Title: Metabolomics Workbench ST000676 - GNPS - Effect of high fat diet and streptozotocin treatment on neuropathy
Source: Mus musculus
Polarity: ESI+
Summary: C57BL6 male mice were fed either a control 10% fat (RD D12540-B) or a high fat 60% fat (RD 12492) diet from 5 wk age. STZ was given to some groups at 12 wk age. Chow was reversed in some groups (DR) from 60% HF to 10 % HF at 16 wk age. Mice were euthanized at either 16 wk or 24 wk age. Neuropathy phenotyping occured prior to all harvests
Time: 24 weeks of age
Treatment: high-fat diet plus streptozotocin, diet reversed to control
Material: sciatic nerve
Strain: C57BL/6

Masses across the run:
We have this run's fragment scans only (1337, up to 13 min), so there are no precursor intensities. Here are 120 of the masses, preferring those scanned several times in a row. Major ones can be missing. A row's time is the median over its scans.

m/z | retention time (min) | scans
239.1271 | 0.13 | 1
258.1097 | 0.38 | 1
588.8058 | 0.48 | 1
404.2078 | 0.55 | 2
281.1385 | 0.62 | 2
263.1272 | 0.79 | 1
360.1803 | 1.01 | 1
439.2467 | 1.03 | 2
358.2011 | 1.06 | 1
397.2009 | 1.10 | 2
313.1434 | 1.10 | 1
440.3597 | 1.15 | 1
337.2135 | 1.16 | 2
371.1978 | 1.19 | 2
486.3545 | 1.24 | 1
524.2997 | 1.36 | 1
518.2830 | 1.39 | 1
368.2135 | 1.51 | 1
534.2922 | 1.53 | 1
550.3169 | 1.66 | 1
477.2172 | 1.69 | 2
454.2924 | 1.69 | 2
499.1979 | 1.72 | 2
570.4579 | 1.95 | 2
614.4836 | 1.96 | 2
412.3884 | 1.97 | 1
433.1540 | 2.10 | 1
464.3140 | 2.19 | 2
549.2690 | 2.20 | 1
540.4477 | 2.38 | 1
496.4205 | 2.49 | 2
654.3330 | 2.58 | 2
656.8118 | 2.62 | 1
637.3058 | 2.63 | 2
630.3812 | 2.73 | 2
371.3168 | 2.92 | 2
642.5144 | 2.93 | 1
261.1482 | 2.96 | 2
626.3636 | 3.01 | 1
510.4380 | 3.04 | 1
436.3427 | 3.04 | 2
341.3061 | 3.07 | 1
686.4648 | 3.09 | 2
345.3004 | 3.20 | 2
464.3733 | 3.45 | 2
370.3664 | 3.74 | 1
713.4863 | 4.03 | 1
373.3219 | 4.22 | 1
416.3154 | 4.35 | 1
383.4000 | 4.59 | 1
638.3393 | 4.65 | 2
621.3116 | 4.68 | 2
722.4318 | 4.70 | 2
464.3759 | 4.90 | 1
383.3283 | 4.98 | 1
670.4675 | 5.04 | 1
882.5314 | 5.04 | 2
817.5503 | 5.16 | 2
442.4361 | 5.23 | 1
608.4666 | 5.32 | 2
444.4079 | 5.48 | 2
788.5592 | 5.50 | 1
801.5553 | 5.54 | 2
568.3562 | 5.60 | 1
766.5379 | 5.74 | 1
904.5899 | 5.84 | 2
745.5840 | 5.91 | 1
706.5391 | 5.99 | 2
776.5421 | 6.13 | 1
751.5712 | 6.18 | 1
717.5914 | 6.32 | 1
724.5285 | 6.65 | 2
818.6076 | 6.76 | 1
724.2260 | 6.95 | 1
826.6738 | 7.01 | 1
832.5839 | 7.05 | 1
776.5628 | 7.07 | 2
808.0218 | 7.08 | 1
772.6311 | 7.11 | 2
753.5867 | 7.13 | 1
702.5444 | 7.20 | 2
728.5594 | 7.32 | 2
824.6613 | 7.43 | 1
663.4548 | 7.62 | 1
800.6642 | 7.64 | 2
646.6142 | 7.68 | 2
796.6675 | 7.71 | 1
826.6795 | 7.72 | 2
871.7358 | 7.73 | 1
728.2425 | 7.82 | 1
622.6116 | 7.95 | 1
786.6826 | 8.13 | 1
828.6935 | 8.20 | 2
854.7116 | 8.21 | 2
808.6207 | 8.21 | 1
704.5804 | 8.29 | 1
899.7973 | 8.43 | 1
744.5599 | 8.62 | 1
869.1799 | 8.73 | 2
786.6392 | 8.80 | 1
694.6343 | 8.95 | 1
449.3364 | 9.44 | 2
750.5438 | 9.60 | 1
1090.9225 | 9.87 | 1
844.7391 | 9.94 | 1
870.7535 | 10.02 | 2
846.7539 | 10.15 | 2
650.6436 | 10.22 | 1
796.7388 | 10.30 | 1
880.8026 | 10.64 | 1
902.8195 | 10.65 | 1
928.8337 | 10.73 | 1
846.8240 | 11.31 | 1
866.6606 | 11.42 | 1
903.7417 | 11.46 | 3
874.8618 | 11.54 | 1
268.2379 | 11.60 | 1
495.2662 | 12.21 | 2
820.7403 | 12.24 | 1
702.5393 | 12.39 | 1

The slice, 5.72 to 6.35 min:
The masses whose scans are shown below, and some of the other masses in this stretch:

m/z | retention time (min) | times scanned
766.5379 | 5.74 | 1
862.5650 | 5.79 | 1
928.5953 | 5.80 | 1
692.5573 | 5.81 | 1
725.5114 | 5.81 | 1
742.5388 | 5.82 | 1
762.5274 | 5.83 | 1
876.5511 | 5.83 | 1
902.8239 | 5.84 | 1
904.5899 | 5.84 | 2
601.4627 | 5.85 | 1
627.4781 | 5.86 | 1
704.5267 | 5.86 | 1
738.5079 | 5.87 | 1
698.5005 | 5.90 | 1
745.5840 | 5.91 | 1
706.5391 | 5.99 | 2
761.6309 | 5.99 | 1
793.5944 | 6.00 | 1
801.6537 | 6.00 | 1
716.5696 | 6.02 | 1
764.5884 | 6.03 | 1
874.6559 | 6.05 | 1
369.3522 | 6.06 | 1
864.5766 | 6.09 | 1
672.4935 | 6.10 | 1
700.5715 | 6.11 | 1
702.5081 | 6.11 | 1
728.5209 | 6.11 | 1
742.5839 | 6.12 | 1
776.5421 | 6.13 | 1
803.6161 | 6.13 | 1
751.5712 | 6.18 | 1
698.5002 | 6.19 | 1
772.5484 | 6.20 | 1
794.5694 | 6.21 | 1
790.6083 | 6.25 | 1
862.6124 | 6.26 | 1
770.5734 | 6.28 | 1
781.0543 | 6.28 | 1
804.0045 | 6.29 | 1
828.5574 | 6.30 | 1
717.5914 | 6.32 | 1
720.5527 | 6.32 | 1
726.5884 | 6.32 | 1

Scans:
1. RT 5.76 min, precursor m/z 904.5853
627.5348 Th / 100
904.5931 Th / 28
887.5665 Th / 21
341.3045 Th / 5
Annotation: C47H87NO13P+; most likely C47H83O13P as [M+NH4]+. No structure assigned. Likely class: Glycerophospholipids.
Peak formulas, by exact mass: m/z 904.5931 C47H87NO13P+ precursor; m/z 887.5665 C47H84O13P+; m/z 627.5348 C41H71O4+; m/z 341.3045 C21H41O3+

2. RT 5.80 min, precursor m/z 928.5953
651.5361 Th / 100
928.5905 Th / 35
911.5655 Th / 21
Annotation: Composition C49H87NO13P+; not identified further. Likely class: Glycerophospholipids.
Peak formulas, by exact mass: m/z 928.5905 C49H87NO13P+ precursor; m/z 911.5655 C49H84O13P+

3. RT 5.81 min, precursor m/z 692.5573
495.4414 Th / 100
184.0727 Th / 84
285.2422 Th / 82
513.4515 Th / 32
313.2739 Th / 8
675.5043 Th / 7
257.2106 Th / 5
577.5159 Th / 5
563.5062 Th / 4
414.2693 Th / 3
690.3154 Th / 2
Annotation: ether phosphatidylcholine; PC O-30:0; C38H78NO7P; [M+H]+.
Peak formulas, by exact mass: m/z 577.5159 C37H69O4+; m/z 495.4414 C31H59O4+; m/z 313.2739 C19H37O3+; m/z 285.2422 C17H33O3+; m/z 257.2106 C15H29O3+; m/z 184.0727 C5H15NO4P+

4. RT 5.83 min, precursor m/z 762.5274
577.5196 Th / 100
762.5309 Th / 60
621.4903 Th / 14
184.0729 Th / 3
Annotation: Composition C40H77NO10P+; not identified further.
Peak formulas, by exact mass: m/z 762.5309 C40H77NO10P+ precursor; m/z 577.5196 C37H69O4+

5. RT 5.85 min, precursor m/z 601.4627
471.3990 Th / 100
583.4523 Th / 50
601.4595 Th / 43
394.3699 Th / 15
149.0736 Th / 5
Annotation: C33H65N2O5S+; most likely C33H64N2O5S as [M+H]+. No structure assigned. Likely class: Fatty Acyls.
Chance of each structure for C33H64N2O5S [M+H]+: CCCCCCCCCCCCCCCCCCCCCC(=O)SCCNC(=O)CCNC(=O)C(O)C(C)(C)CO (in silico): 19%; something else: 81%
Peak formulas, by exact mass: m/z 601.4595 C33H65N2O5S+ precursor; m/z 583.4523 C33H63N2O4S+; m/z 394.3699 C25H48NO2+; m/z 149.0736 C5H13N2OS+

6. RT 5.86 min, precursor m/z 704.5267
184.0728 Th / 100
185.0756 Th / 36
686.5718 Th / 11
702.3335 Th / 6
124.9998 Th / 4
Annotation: Level 3: PC 30:1 | C38H74NO8P | [M+H]+.
Peak formulas, by exact mass: m/z 184.0728 C5H15NO4P+

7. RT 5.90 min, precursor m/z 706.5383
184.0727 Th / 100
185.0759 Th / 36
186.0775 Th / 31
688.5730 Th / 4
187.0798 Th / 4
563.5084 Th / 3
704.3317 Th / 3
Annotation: phosphatidylcholine; PC 30:0; C38H76NO8P; [M+H]+.
Peak formulas, by exact mass: m/z 184.0727 C5H15NO4P+

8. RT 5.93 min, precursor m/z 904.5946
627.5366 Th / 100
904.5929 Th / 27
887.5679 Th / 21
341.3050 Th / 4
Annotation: Composition C47H87NO13P+; not identified further.
Peak formulas, by exact mass: m/z 904.5929 C47H87NO13P+ precursor; m/z 887.5679 C47H84O13P+; m/z 341.3050 C21H41O3+

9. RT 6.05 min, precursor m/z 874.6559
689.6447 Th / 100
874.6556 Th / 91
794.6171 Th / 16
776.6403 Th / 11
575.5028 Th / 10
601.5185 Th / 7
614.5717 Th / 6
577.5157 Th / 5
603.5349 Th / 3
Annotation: [M+H]+ of PS 42:1, C48H92NO10P (rule-based lipid annotation).
Peak formulas, by exact mass: m/z 874.6556 C48H93NO10P+ precursor; m/z 776.6403 C47H86NO7+; m/z 689.6447 C45H85O4+; m/z 614.5717 C37H76NO5+; m/z 601.5185 C39H69O4+; m/z 577.5157 C37H69O4+; m/z 575.5028 C37H67O4+

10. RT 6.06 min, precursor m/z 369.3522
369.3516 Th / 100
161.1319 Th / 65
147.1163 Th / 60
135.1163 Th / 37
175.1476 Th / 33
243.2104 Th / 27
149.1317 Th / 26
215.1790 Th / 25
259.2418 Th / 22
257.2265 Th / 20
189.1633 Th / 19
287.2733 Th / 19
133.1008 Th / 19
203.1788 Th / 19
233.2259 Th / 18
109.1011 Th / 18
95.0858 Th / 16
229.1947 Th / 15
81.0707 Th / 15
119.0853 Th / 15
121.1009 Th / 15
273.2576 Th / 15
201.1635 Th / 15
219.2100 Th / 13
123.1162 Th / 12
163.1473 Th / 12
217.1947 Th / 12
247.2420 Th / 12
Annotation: Composition C27H45+; not identified further.
Peak formulas, by exact mass: m/z 369.3516 C27H45+ precursor; m/z 287.2733 C21H35+; m/z 273.2576 C20H33+; m/z 259.2418 C19H31+; m/z 257.2265 C19H29+; m/z 247.2420 C18H31+; m/z 243.2104 C18H27+; m/z 233.2259 C17H29+; m/z 229.1947 C17H25+; m/z 219.2100 C16H27+; m/z 217.1947 C16H25+; m/z 215.1790 C16H23+; m/z 203.1788 C15H23+; m/z 201.1635 C15H21+; m/z 189.1633 C14H21+; m/z 175.1476 C13H19+; m/z 163.1473 C12H19+; m/z 161.1319 C12H17+; m/z 149.1317 C11H17+; m/z 147.1163 C11H15+; m/z 135.1163 C10H15+; m/z 133.1008 C10H13+; m/z 123.1162 C9H15+; m/z 121.1009 C9H13+; m/z 119.0853 C9H11+; m/z 109.1011 C8H13+; m/z 95.0858 C7H11+; m/z 81.0707 C6H9+

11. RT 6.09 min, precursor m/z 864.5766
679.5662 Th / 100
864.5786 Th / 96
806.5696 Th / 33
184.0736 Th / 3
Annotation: phosphatidylserine; PS 42:6; C48H82NO10P; [M+H]+.
Peak formulas, by exact mass: m/z 864.5786 C48H83NO10P+ precursor; m/z 806.5696 C46H81NO8P+

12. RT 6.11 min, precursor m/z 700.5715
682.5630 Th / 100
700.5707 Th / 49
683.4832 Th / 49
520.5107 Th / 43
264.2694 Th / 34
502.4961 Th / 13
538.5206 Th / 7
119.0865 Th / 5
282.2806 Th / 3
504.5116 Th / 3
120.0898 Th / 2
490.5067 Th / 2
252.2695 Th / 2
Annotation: hexosylceramide; HexCer 18:1;O2/16:0; C40H77NO8; [M+H]+.
Peak formulas, by exact mass: m/z 700.5707 C40H78NO8+ precursor; m/z 682.5630 C40H76NO7+; m/z 538.5206 C34H68NO3+; m/z 520.5107 C34H66NO2+; m/z 502.4961 C34H64NO+; m/z 264.2694 C18H34N+

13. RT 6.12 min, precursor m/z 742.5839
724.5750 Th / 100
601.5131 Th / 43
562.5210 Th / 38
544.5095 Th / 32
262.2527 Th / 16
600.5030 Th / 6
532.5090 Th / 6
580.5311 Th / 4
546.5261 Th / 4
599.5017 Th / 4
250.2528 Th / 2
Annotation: C42H80NO9+; most likely C42H79NO9 as [M+H]+. No structure assigned.
Peak formulas, by exact mass: m/z 724.5750 C42H78NO8+; m/z 599.5017 C39H67O4+; m/z 580.5311 C36H70NO4+; m/z 562.5210 C36H68NO3+; m/z 546.5261 C36H68NO2+; m/z 544.5095 C36H66NO2+; m/z 532.5090 C35H66NO2+; m/z 262.2527 C18H32N+

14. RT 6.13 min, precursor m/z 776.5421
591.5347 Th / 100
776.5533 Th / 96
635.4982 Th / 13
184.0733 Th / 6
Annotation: Level 3: PS 35:1 | C41H78NO10P | [M+H]+.
Peak formulas, by exact mass: m/z 635.4982 C35H72O7P+; m/z 591.5347 C38H71O4+

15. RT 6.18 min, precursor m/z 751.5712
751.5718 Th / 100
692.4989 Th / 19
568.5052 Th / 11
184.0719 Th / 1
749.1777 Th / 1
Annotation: [M+Na]+ of SM 36:2;O2, C41H81N2O6P.
Peak formulas, by exact mass: m/z 751.5718 C41H81N2NaO6P+ precursor; m/z 692.4989 C38H72NNaO6P+

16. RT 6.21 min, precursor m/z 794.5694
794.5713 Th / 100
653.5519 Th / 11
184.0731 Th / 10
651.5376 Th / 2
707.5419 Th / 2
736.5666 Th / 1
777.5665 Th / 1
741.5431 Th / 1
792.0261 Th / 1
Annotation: Composition C45H81NO8P+; not identified further.
Peak formulas, by exact mass: m/z 794.5713 C45H81NO8P+ precursor; m/z 741.5431 C42H78O8P+; m/z 653.5519 C43H73O4+; m/z 651.5376 C43H71O4+; m/z 184.0731 C5H15NO4P+

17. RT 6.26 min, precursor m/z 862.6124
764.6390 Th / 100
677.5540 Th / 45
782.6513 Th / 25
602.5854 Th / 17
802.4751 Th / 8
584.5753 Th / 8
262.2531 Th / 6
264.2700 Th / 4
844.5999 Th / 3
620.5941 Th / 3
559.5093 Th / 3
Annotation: [M+H]+ of SHexCer 40:2;O2, C46H87NO11S.
Peak formulas, by exact mass: m/z 782.6513 C46H88NO8+; m/z 764.6390 C46H86NO7+; m/z 602.5854 C40H76NO2+; m/z 262.2531 C18H32N+

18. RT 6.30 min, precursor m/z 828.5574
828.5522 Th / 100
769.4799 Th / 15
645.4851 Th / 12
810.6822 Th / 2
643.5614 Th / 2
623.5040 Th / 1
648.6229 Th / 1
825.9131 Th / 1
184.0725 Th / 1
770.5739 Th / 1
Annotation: C46H80NNaO8P+; most likely C46H80NO8P as [M+Na]+. No structure assigned.
Peak formulas, by exact mass: m/z 828.5522 C46H80NNaO8P+ precursor; m/z 769.4799 C43H71NaO8P+

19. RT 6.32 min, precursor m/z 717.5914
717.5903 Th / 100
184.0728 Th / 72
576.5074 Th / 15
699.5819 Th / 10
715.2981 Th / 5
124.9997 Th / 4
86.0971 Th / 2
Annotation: Level 3: SM 35:1;O2 | C40H81N2O6P | [M+H]+.
Peak formulas, by exact mass: m/z 717.5903 C40H82N2O6P+ precursor; m/z 699.5819 C40H80N2O5P+; m/z 184.0728 C5H15NO4P+; m/z 124.9997 C2H6O4P+

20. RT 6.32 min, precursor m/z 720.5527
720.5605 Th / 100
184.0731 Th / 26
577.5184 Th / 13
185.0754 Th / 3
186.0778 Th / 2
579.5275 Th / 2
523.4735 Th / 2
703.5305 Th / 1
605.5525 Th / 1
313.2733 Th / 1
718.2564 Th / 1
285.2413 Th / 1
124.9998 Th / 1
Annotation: Precursor ion composition C39H79NO8P+; no structure assigned.
Peak formulas, by exact mass: m/z 720.5605 C39H79NO8P+ precursor; m/z 703.5305 C39H76O8P+; m/z 577.5184 C37H69O4+; m/z 184.0731 C5H15NO4P+

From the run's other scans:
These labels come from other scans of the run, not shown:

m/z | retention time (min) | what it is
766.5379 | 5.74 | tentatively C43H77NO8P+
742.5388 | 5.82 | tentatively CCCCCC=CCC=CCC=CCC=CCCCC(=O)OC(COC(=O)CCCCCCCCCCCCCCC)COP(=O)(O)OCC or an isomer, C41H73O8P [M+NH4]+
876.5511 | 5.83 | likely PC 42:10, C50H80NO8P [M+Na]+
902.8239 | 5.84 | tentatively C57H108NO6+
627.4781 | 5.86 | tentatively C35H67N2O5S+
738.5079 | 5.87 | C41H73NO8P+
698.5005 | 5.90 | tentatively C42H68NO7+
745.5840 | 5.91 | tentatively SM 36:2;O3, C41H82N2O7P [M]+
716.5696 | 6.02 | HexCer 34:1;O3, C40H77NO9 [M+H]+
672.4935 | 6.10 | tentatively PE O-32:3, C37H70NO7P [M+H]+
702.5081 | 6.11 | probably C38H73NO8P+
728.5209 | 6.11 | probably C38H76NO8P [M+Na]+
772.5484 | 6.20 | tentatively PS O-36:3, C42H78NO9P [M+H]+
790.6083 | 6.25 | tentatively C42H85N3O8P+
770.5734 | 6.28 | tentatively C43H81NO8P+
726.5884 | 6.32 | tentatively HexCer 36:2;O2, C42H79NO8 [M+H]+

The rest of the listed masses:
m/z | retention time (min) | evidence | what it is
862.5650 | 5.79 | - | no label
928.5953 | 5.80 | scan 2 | C49H87NO13P+
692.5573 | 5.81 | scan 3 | PC O-30:0, C38H78NO7P [M+H]+
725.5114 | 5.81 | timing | probably [M+H]+ of the molecule that gives 742.5388 (C41H73O8P)
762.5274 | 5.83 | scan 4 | C40H77NO10P+
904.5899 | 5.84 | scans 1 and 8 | probably C47H83O13P [M+NH4]+
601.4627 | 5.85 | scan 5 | probably C33H64N2O5S [M+H]+
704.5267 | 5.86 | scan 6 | PC 30:1, C38H74NO8P [M+H]+
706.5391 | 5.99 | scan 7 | PC 30:0, C38H76NO8P [M+H]+
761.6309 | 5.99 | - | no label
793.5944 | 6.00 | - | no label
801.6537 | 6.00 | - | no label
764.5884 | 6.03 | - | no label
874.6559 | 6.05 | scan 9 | PS 42:1, C48H92NO10P [M+H]+
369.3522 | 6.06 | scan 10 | C27H45+
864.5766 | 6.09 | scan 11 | PS 42:6, C48H82NO10P [M+H]+
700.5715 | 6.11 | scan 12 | HexCer 18:1;O2/16:0, C40H77NO8 [M+H]+
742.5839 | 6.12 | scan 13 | probably C42H79NO9 [M+H]+
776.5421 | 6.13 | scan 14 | PS 35:1, C41H78NO10P [M+H]+
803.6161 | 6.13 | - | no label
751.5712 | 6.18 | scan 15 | SM 36:2;O2, C41H81N2O6P [M+Na]+
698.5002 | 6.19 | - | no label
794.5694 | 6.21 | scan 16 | C45H81NO8P+
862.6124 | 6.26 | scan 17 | SHexCer 40:2;O2, C46H87NO11S [M+H]+
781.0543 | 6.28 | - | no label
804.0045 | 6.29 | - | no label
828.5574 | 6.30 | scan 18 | probably C46H80NO8P [M+Na]+
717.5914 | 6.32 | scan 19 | SM 35:1;O2, C40H81N2O6P [M+H]+
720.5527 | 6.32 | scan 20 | C39H79NO8P+

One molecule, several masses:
- At 5.82 min, 2 masses probably come from one molecule, tentatively CCCCCC=CCC=CCC=CCC=CCCCC(=O)OC(COC(=O)CCCCCCCCCCCCCCC)COP(=O)(O)OCC or an isomer (C41H73O8P): 742.5388 [M+NH4]+ and 725.5114 [M+H]+.